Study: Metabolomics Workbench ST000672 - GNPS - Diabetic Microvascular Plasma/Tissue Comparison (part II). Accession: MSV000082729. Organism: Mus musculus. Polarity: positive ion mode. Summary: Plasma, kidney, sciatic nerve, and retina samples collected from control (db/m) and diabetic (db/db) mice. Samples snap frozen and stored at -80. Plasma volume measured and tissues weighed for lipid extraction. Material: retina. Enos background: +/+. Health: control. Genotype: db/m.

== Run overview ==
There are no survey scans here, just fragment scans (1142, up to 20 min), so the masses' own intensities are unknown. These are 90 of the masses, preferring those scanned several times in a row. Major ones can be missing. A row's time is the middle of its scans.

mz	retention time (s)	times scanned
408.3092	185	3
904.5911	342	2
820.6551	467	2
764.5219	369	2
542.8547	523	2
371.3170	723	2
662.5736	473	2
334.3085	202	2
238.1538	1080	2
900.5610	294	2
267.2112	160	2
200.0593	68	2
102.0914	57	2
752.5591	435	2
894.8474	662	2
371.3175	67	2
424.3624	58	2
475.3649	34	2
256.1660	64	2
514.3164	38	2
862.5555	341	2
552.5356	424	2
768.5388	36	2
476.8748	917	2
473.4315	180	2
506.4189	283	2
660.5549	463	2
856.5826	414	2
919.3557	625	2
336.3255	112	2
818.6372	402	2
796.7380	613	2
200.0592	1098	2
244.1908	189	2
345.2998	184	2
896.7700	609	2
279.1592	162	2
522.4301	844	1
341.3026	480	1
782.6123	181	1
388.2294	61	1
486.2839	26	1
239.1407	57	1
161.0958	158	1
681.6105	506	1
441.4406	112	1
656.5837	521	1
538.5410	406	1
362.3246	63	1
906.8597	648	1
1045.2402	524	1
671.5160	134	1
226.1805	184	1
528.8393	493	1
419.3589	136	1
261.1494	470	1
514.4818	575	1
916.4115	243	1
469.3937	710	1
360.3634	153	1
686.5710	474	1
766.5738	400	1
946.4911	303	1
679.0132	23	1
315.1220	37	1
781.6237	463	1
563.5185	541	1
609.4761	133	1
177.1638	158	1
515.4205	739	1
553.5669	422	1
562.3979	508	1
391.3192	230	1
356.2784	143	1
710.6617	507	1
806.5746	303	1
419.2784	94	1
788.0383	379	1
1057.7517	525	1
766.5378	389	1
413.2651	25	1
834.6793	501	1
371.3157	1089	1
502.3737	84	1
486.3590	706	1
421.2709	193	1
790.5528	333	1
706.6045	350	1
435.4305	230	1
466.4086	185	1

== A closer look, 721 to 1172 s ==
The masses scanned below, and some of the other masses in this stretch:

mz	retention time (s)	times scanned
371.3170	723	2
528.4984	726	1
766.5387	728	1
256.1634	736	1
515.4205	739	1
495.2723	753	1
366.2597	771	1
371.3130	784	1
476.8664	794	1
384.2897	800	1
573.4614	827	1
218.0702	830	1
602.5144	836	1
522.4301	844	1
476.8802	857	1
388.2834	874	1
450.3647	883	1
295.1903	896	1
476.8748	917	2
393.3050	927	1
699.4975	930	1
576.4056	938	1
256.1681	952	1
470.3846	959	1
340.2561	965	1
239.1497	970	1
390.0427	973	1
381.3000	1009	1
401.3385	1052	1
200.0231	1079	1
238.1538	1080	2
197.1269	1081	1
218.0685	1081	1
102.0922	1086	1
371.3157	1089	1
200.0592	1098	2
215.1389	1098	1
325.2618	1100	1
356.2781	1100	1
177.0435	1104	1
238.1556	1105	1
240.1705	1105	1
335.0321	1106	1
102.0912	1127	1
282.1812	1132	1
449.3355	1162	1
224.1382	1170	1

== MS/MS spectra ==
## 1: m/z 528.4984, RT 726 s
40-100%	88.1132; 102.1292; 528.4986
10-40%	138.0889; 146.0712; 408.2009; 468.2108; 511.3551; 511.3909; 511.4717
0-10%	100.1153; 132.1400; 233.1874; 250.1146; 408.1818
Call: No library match. Formula: undetermined. Mass differences fit NH3 to 511.4717. By mass alone: 88.1132 C5H14N+.

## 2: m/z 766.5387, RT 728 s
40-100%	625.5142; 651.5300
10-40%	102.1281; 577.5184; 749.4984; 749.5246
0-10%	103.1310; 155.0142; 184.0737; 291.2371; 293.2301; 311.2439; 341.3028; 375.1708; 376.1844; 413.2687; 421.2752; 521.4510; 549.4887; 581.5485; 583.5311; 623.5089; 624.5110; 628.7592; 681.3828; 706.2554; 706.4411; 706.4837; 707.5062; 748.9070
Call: Tentative composition C43H77NO8P+.

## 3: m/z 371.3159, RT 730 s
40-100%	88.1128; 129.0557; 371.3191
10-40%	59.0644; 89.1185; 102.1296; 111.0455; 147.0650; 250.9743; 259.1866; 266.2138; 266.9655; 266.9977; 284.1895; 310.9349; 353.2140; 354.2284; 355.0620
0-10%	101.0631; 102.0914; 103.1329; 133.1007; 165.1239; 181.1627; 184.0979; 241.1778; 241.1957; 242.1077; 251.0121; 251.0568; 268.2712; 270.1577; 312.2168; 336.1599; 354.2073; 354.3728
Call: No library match. Formula: undetermined. By mass alone: 133.1007 C10H13+, 88.1128 C5H14N+.

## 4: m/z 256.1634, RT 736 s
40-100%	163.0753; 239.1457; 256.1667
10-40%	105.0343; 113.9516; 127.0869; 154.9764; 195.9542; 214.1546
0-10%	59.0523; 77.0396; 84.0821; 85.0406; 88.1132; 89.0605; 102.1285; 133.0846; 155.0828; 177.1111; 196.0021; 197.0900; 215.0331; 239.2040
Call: Tentative composition C12H22N3O3+.

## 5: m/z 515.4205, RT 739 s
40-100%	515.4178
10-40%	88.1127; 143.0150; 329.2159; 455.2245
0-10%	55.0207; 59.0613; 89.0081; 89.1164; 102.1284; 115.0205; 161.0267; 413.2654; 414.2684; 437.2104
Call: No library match. Formula: undetermined. By mass alone: 102.1284 C6H16N+, 88.1127 C5H14N+.

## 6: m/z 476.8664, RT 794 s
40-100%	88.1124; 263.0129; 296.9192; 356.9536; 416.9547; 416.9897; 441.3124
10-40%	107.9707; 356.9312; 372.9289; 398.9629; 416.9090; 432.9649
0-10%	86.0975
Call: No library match. Formula: undetermined. By mass alone: 88.1124 C5H14N+, 86.0975 C5H12N+.

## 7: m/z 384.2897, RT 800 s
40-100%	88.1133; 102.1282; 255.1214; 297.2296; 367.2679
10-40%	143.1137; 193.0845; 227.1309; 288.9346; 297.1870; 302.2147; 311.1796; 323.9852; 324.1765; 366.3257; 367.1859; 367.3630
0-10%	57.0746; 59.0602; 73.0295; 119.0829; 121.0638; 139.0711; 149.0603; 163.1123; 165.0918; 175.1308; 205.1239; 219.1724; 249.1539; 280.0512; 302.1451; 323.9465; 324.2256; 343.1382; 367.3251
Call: Tentative composition C25H38NO2+.

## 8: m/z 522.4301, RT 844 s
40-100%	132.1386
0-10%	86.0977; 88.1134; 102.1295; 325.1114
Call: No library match. Ranked ion formulas (unconfirmed): C35H56NO2+, score 0.47. By mass alone: 132.1386 C7H18NO+.

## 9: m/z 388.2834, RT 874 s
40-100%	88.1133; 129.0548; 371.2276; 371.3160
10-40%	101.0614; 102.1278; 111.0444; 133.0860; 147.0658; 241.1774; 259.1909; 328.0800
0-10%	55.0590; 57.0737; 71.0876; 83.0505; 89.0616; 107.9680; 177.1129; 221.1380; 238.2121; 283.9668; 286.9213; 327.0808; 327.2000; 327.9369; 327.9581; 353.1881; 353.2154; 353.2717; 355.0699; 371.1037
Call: Tentative composition C24H38NO3+. This spectrum alone may not be enough to confirm it.

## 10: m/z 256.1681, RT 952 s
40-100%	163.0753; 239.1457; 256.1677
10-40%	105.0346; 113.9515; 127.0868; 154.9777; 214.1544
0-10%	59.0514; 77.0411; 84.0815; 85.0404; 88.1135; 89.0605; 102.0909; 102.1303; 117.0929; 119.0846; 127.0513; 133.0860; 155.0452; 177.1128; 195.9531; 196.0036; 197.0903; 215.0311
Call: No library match. Formula: undetermined. By mass alone: 89.0605 C4H9O2+, 85.0404 C3H5N2O+, 84.0815 C5H10N+.

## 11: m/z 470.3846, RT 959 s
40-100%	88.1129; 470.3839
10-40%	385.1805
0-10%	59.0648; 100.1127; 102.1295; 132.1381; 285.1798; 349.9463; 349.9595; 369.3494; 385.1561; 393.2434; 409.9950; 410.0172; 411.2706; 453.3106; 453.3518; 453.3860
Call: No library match. Formula: undetermined. By mass alone: 100.1127 C6H14N+, 88.1129 C5H14N+.

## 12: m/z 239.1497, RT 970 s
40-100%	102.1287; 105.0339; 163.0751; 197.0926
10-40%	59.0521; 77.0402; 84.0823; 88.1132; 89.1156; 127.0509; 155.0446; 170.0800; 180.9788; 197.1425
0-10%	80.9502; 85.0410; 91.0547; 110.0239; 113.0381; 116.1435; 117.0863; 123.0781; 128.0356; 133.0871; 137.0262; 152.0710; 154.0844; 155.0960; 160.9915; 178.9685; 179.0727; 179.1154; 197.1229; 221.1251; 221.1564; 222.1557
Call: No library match. Formula: undetermined. By mass alone: 116.1435 C7H18N+, 110.0239 C5H4NO2+, 102.1287 C6H16N+, 88.1132 C5H14N+.

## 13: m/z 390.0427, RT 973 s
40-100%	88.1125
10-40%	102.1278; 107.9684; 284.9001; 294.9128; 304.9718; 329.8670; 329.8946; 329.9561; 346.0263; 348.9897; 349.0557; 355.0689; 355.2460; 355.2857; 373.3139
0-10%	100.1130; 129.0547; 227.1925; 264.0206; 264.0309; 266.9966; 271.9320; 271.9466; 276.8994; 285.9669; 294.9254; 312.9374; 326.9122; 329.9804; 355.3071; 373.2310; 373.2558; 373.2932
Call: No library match. Formula: undetermined. By mass alone: 102.1278 C6H16N+, 88.1125 C5H14N+.

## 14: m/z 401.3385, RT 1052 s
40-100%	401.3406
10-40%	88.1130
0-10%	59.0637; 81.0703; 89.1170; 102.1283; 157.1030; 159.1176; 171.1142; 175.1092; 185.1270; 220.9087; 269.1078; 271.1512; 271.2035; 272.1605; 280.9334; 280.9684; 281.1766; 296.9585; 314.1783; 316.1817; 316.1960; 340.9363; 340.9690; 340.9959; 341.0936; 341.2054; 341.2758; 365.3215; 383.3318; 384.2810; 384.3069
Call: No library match. Formula: undetermined. By mass alone: 102.1283 C6H16N+, 88.1130 C5H14N+.

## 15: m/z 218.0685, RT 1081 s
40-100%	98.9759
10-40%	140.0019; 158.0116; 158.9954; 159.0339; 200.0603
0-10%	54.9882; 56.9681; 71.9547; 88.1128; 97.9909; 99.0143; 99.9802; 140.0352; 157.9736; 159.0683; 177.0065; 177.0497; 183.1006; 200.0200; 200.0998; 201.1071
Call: Reads as calcium adduct ion (CaC7H16NO4+). Estimated probability 0.62.

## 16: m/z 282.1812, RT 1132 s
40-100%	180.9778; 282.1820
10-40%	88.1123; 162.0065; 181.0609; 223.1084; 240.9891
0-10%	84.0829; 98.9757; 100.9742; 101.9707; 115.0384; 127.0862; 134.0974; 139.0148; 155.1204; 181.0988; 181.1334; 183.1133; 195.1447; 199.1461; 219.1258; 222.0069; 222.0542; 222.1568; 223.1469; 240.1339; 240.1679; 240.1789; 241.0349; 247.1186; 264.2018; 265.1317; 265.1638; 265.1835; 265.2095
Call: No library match. Formula: undetermined. Mass differences fit C3H9N to 223.1084. By mass alone: 88.1123 C5H14N+.

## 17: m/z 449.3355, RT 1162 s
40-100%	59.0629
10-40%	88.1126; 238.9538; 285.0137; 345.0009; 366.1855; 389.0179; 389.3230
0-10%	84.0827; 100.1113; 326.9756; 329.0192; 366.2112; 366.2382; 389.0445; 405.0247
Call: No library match. Formula: undetermined. By mass alone: 100.1113 C6H14N+, 88.1126 C5H14N+.

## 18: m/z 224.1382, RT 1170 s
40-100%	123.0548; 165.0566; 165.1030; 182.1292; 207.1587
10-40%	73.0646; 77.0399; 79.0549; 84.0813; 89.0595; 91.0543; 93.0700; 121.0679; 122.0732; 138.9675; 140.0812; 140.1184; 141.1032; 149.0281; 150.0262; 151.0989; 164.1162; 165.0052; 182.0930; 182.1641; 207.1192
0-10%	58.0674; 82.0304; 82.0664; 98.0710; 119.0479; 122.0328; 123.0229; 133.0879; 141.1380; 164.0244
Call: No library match. Formula: undetermined. Mass differences fit C2H4O2 to 164.1162. By mass alone: 141.1380 C8H17N2+, 141.1032 C7H13N2O+, 93.0700 C7H9+, 91.0543 C7H7+, 89.0595 C4H9O2+, 84.0813 C5H10N+, 82.0664 C5H8N+, 79.0549 C6H7+. Possible markers: 91.0543 (benzyl or tropylium), 84.0813 (lysine or pipecolate immonium).

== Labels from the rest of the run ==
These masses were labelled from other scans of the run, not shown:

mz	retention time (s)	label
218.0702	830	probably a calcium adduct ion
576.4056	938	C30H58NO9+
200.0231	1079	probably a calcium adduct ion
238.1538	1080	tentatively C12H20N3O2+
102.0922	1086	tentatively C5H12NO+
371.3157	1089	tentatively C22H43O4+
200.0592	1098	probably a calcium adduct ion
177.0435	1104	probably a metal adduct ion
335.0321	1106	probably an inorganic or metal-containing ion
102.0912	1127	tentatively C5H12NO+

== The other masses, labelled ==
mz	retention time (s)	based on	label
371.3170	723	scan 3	unknown
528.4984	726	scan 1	unknown
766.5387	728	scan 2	tentatively C43H77NO8P+
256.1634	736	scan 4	tentatively C12H22N3O3+
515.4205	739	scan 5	unknown
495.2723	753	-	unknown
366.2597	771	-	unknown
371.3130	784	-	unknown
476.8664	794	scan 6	unknown
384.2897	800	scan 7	tentatively C25H38NO2+
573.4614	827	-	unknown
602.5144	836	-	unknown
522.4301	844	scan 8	unknown
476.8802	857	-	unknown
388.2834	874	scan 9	tentatively C24H38NO3+
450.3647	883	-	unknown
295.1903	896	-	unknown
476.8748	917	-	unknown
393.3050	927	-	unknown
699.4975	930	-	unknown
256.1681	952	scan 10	unknown
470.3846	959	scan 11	unknown
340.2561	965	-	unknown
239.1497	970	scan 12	unknown
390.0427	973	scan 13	unknown
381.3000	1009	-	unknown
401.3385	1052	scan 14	unknown
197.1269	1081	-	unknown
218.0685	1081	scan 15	probably a calcium adduct ion
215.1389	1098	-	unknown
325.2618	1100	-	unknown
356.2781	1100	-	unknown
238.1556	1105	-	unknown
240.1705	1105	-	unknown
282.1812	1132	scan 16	unknown
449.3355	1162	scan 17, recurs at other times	unknown (perhaps background, or a peak's tail)
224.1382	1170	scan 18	unknown